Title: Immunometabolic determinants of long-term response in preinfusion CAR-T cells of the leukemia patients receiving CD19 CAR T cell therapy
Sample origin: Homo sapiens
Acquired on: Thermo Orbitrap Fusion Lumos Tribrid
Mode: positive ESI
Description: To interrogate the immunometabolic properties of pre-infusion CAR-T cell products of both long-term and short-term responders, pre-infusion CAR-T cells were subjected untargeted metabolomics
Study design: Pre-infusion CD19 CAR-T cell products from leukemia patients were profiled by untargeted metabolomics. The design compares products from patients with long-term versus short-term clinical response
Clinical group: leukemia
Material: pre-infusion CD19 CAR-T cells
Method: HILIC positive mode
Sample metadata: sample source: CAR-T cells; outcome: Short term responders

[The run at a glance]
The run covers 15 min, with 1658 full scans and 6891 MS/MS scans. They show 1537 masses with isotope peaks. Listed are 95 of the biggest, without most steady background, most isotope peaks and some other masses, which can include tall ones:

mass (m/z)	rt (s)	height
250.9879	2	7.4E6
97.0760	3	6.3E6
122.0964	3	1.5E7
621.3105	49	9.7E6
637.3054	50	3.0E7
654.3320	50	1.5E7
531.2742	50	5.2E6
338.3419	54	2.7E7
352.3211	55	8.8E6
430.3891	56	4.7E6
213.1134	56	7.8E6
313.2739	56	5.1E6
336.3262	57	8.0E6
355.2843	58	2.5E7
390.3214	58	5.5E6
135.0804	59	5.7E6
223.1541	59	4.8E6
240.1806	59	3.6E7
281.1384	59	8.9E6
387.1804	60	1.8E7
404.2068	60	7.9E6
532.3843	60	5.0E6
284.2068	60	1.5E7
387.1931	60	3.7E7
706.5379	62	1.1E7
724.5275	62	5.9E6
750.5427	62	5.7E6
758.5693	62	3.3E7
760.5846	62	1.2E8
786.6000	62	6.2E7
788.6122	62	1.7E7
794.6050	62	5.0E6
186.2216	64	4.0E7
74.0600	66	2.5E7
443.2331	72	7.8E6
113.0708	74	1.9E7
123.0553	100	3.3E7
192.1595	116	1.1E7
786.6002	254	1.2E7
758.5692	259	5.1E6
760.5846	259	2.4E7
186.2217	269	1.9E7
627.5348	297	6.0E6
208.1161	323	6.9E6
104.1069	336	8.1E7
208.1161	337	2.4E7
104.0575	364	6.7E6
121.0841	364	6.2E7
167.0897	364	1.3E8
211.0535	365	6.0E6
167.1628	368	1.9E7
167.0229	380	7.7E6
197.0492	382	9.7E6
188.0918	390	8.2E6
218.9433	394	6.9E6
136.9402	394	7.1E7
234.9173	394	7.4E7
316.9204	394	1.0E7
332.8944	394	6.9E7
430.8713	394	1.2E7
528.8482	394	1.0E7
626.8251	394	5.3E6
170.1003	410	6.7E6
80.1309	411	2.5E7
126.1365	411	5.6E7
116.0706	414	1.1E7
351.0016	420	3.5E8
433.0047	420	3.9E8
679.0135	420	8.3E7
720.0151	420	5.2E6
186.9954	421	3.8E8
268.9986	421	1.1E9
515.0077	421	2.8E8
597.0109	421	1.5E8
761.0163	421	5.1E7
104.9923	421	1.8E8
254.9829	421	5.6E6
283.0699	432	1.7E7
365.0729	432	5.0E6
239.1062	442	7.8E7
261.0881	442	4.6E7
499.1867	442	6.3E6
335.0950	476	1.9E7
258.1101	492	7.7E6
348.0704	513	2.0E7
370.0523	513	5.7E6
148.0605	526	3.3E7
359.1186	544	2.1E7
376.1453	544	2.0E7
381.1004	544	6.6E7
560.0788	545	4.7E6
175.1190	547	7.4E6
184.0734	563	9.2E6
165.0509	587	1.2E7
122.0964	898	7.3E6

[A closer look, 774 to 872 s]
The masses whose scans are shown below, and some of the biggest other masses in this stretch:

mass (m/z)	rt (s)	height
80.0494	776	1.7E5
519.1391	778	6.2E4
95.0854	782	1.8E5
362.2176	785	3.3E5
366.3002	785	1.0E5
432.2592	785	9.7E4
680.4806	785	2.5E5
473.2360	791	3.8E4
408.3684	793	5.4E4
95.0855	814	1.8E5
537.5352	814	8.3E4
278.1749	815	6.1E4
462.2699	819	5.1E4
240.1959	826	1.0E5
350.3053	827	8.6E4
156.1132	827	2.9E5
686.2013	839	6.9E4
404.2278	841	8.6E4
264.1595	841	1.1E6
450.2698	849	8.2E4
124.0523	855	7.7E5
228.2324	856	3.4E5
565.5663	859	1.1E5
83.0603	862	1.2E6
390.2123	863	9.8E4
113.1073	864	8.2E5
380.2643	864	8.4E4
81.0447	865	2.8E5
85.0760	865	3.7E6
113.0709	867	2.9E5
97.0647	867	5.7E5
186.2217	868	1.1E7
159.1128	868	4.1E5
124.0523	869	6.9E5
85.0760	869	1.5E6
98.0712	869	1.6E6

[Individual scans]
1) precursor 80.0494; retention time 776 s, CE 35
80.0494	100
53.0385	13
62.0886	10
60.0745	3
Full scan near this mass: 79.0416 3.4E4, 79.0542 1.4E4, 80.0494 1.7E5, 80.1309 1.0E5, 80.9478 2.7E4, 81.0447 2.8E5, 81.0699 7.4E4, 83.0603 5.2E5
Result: The ion is C5H6N+. May be an in-source fragment.

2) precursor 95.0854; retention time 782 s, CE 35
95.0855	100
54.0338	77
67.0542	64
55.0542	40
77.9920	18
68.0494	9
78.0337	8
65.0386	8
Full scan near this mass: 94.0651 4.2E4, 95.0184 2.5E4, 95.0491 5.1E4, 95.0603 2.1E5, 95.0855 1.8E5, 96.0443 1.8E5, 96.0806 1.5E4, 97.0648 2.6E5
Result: The ion is C7H11+. May be an in-source fragment. The spectrum may be mixed.

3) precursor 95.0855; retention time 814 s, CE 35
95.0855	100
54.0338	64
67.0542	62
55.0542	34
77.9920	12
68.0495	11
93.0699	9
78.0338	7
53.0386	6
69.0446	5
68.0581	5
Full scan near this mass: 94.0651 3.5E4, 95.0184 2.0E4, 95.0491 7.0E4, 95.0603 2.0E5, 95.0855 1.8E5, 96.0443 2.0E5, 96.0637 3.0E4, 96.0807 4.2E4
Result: The ion is C7H11+. May be an in-source fragment. The spectrum may be mixed.

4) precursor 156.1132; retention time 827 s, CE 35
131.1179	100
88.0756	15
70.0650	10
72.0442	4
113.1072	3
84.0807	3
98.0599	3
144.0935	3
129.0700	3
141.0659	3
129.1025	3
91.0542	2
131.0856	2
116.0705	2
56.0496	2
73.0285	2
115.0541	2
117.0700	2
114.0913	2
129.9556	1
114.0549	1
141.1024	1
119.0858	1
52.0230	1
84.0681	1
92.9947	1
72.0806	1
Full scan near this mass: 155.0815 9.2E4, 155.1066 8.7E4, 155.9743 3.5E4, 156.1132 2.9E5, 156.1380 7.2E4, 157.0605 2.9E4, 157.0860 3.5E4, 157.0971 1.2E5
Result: The ion is C7H14N3O+. This ion alone may not settle the call. Some main peaks are unassigned, so the spectrum may be mixed.

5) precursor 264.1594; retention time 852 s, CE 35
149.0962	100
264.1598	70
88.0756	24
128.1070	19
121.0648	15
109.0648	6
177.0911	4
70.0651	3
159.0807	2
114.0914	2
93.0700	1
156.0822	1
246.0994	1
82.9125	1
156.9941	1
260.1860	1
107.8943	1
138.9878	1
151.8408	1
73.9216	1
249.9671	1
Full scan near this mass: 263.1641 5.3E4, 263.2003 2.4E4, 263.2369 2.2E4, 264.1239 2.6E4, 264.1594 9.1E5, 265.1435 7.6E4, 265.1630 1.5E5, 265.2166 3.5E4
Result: [M+H]+ of C15H21NO3; a weak lead is 1-(4-methoxyphenyl)-2-methyl-2-morpholin-4-ylpropan-1-one, COc1ccc(C(=O)C(C)(C)N2CCOCC2)cc1 or something close to it. Estimated probability 0.52.
Peak assignments: m/z 88.0756 C4H10NO+ | m/z 109.0648 C7H9O+ | m/z 121.0648 C8H9O+ | m/z 128.1070 C7H14NO+ | m/z 149.0962 C10H13O+ | m/z 177.0911 C11H13O2+ | m/z 264.1598 precursor
Possible structures for C15H21NO3 [M+H]+ (probability): 31% 1-(4-methoxyphenyl)-2-methyl-2-morpholin-4-ylpropan-1-one, COc1ccc(C(=O)C(C)(C)N2CCOCC2)cc1 | 26% 1-(3-methoxyphenyl)-2-methyl-2-morpholin-4-ylpropan-1-one, COc1cccc(C(=O)C(C)(C)N2CCOCC2)c1 | 43% not listed

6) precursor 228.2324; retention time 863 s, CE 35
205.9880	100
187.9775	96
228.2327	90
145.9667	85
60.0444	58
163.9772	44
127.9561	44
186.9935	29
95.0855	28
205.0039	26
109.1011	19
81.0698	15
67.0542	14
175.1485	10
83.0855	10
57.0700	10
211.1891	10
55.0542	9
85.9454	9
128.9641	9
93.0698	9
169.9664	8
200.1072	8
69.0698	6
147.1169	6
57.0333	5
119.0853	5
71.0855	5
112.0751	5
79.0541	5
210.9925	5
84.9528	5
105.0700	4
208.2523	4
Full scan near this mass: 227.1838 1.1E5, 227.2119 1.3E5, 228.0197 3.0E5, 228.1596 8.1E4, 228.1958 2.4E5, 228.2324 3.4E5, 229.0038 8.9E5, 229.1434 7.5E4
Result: Ion formula probably C14H30NO+. This spectrum alone may not be enough to confirm it. Some main peaks are unassigned, so the spectrum may be mixed. The spectrum may be mixed.

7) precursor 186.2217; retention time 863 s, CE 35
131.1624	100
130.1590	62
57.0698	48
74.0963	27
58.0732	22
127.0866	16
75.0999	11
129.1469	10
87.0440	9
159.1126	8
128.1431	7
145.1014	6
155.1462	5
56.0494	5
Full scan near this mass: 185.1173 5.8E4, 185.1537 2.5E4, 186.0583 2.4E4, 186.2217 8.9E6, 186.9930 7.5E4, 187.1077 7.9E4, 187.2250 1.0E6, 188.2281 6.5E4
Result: The ion is C12H28N+. Some main peaks are unassigned, so the spectrum may be mixed.

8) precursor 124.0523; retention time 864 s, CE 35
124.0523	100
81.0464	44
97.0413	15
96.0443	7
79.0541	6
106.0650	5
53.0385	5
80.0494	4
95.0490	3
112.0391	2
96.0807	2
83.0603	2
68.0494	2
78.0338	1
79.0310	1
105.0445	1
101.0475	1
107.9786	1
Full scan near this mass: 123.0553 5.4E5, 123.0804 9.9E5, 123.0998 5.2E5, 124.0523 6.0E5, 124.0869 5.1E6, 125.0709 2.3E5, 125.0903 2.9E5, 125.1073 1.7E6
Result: Precursor loses HCN to 97.0413, HNCO to 81.0464. Fragments with one fitting formula: 96.0443 C5H6NO+, 95.0490 C6H7O+, 80.0494 C5H6N+, 79.0541 C6H7+, 53.0385 C4H5+. Tentative formulas, best first: C3H11NO2P+, score 0.09. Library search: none. The spectrum may be mixed.

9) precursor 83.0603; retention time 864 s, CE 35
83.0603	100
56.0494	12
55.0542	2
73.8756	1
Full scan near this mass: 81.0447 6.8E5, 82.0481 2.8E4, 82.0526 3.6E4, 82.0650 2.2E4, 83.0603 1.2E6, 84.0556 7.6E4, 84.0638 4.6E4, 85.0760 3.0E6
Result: C4H7N2+; most likely C4H6N2 as [M+H]+. No structure assigned. Estimated probability 0.85.
Peak assignments: m/z 56.0494 C3H6N+ | m/z 83.0603 precursor
Possible structures for C4H6N2 [M+H]+ (probability): 17% Fomepizole, Cc1cn[nH]c1 | 8% 1-Methylimidazole, Cn1ccnc1 | 7% 2-Methylimidazole, Cc1ncc[nH]1 | 68% not listed

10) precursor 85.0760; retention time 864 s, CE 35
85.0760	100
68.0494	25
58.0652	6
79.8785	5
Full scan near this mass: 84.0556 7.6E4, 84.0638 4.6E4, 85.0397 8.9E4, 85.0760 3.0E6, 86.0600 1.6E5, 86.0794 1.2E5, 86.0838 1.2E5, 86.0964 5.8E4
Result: C4H9N2+; most likely C4H8N2 as [M+H]+. No structure assigned. Estimated probability 0.74.
Peak assignments: m/z 58.0652 C3H8N+ | m/z 68.0494 C4H6N+ | m/z 85.0760 precursor

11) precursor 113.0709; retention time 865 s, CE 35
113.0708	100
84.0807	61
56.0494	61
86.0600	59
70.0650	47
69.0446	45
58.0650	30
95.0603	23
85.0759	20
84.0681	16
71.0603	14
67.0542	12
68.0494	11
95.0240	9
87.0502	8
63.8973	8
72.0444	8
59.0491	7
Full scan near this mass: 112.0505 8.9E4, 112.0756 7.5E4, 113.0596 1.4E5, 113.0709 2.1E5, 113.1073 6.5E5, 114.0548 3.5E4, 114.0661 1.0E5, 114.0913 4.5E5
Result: The ion is C5H9N2O+. Estimated probability 0.99. The spectrum may be mixed.
Peak assignments: m/z 56.0494 C3H6N+ | m/z 58.0650 C3H8N+ | m/z 59.0491 C3H7O+ | m/z 68.0494 C4H6N+ | m/z 69.0446 C3H5N2+ | m/z 70.0650 C4H8N+ | m/z 71.0603 C3H7N2+ | m/z 72.0444 C3H6NO+ | m/z 85.0759 C4H9N2+ | m/z 86.0600 C4H8NO+ | m/z 95.0603 C5H7N2+ | m/z 113.0708 precursor
Possible structures for C5H8N2O [M+H]+ (probability): 5% morpholine-4-carbonitrile, N#CN1CCOCC1 | 5% OCCn1ccnc1 | 90% not listed

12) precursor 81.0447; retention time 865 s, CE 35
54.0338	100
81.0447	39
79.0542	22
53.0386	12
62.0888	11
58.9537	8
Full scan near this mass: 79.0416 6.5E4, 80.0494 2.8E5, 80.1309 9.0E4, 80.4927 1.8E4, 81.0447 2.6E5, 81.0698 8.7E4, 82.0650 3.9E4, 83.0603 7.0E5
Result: C4H5N2+; most likely C4H4N2 as [M+H]+. No structure assigned. Estimated probability 0.90.
Peak assignments: m/z 54.0338 C3H4N+ | m/z 81.0447 precursor
Possible structures for C4H4N2 [M+H]+ (probability): 41% Pyridazine, c1ccnnc1 | 9% Pyrimidine, c1cncnc1 | 7% Pyrazine, c1cnccn1 | 43% not listed

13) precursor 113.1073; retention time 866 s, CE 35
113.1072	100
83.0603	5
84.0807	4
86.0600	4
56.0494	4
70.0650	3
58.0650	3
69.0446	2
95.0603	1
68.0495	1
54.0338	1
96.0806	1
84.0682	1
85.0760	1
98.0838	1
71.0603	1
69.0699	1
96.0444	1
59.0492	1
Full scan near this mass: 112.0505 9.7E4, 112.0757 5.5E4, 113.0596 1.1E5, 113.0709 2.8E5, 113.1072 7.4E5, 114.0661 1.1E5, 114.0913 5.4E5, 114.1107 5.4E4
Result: [M+H]+ of C6H12N2; a weak lead is 1,4-Diazabicyclo[2.2.2]octane, C1CN2CCN1CC2 or something close to it. Estimated probability 0.55.
Peak assignments: m/z 54.0338 C3H4N+ | m/z 56.0494 C3H6N+ | m/z 58.0650 C3H8N+ | m/z 68.0495 C4H6N+ | m/z 69.0446 C3H5N2+ | m/z 69.0699 C5H9+ | m/z 70.0650 C4H8N+ | m/z 71.0603 C3H7N2+ | m/z 83.0603 C4H7N2+ | m/z 84.0807 C5H10N+ | m/z 85.0760 C4H9N2+ | m/z 96.0806 C6H10N+ | m/z 113.1072 precursor
Possible structures for C6H12N2 [M+H]+ (probability): 40% 1,4-Diazabicyclo[2.2.2]octane, C1CN2CCN1CC2 | 60% not listed

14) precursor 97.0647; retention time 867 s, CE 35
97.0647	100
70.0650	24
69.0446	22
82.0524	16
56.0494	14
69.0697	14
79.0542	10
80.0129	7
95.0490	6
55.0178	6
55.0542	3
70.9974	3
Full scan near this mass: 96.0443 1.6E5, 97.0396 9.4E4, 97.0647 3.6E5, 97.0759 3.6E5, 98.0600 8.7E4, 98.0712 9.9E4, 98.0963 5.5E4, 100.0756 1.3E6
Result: Precursor loses H2O to 79.0542, CO to 69.0697. Fragments with one fitting formula: 95.0490 C6H7O+, 79.0542 C6H7+, 69.0697 C5H9+, 69.0446 C3H5N2+, 56.0494 C3H6N+, 55.0542 C4H7+, 55.0178 C3H3O+. No formula scored well. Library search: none. The spectrum may be mixed.

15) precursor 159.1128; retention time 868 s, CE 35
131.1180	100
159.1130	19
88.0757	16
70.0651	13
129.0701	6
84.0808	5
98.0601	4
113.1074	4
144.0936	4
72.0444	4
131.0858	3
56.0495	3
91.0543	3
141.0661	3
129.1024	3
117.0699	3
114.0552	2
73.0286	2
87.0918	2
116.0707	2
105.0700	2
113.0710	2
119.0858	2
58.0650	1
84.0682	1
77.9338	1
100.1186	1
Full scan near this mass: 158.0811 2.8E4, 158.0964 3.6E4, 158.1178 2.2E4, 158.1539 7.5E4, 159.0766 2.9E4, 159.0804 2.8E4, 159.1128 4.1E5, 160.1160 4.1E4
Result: [M+H]+ of C7H14N2O2, probably 4-(2-hydroxyethyl)piperazine-1-carbaldehyde, O=CN1CCN(CCO)CC1. Estimated probability 0.73.
Peak assignments: m/z 70.0651 C4H8N+ | m/z 84.0808 C5H10N+ | m/z 88.0757 C4H10NO+ | m/z 98.0601 C5H8NO+ | m/z 113.1074 C6H13N2+ | m/z 131.1180 C6H15N2O+ | m/z 159.1130 precursor
Possible structures for C7H14N2O2 [M+H]+ (probability): 73% 4-(2-hydroxyethyl)piperazine-1-carbaldehyde, O=CN1CCN(CCO)CC1 | 3% 1-(2-hydroxyethyl)-3-methylpiperazin-2-one, CC1NCCN(CCO)C1=O | 24% not listed

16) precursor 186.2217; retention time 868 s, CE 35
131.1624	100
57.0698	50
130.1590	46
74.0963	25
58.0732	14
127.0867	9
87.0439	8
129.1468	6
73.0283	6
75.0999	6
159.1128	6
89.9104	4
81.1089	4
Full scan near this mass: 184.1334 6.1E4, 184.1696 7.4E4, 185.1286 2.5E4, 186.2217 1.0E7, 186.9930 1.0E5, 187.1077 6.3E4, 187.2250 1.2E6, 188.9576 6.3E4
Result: The ion is C12H28N+. Estimated probability 1.00. Class: Organonitrogen compounds.
Peak assignments: m/z 57.0698 C4H9+ | m/z 74.0963 C4H12N+ | m/z 130.1590 C8H20N+

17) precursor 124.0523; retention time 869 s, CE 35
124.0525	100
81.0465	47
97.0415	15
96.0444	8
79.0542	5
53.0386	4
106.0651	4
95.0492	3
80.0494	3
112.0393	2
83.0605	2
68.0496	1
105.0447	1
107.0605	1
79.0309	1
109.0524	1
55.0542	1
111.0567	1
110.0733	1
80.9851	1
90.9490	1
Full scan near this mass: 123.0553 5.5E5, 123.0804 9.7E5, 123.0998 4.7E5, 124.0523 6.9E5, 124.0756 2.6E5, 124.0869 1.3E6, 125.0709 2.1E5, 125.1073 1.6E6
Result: Precursor loses HCN to 97.0415, HNCO to 81.0465. Fragments with one fitting formula: 96.0444 C5H6NO+, 95.0492 C6H7O+, 80.0494 C5H6N+, 79.0542 C6H7+, 53.0386 C4H5+. Tentative formulas, best first: C3H11NO2P+, score 0.10. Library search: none. The spectrum may be mixed.

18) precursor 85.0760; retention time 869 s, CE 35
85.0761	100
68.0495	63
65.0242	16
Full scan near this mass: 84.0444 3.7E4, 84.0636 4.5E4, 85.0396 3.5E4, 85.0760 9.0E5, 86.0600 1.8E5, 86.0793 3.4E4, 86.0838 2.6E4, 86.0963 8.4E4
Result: The ion is C4H9N2+. A better scan would help confirm this. Estimated probability 0.98.
Peak assignments: m/z 68.0495 C4H6N+ | m/z 85.0761 precursor
Possible structures for C4H8N2 [M+H]+ (probability): 20% 4-aminobutanenitrile, N#CCCCN | 4% 3,4-dihydro-2H-pyrrol-5-amine, NC1=NCCC1 | 76% not listed

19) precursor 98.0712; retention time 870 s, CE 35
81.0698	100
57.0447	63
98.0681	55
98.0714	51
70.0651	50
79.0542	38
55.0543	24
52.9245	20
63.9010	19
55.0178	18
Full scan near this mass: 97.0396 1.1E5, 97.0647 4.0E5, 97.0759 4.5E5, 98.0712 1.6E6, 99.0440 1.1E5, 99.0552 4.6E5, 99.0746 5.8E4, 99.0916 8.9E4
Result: The ion is C4H8N3+.

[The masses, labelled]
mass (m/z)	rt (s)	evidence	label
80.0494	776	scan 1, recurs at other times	probably C5H6N+ (perhaps background, or a peak's tail)
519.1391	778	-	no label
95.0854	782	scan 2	probably C7H11+ (the spectrum may be mixed)
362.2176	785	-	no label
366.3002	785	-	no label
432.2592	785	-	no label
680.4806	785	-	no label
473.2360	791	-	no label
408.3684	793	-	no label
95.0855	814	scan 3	probably C7H11+ (the spectrum may be mixed)
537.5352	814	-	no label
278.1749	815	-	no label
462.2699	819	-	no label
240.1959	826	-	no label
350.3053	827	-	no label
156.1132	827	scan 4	probably C7H14N3O+ (the spectrum may be mixed)
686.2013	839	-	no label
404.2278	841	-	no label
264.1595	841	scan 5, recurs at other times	tentatively 1-(4-methoxyphenyl)-2-methyl-2-morpholin-4-ylpropan-1-one or an isomer, C15H21NO3 [M+H]+, usually a lab contaminant (perhaps background, or a peak's tail)
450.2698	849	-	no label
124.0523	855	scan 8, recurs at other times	no label (perhaps background, or a peak's tail)
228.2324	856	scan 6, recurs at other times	tentatively C14H30NO+ (the spectrum may be mixed) (perhaps background, or a peak's tail)
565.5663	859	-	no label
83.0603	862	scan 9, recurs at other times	probably C4H6N2 [M+H]+ (perhaps background, or a peak's tail)
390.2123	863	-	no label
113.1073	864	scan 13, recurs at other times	tentatively 1,4-Diazabicyclo[2.2.2]octane or an isomer, C6H12N2 [M+H]+, usually a lab contaminant (perhaps background, or a peak's tail)
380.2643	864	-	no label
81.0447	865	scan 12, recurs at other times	probably C4H4N2 [M+H]+ (perhaps background, or a peak's tail)
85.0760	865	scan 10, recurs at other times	probably C4H8N2 [M+H]+ (perhaps background, or a peak's tail)
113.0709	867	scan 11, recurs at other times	C5H9N2O+ (the spectrum may be mixed) (perhaps background, or a peak's tail)
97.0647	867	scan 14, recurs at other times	no label (perhaps background, or a peak's tail)
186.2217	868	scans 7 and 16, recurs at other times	probably C12H28N+ (the spectrum may be mixed) (perhaps background, or a peak's tail)
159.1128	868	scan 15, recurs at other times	likely 4-(2-hydroxyethyl)piperazine-1-carbaldehyde, C7H14N2O2 [M+H]+, usually a lab contaminant (perhaps background, or a peak's tail)
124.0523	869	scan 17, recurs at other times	no label (perhaps background, or a peak's tail)
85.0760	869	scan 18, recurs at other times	probably C4H9N2+ (perhaps background, or a peak's tail)
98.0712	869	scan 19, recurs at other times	probably C4H8N3+ (perhaps background, or a peak's tail)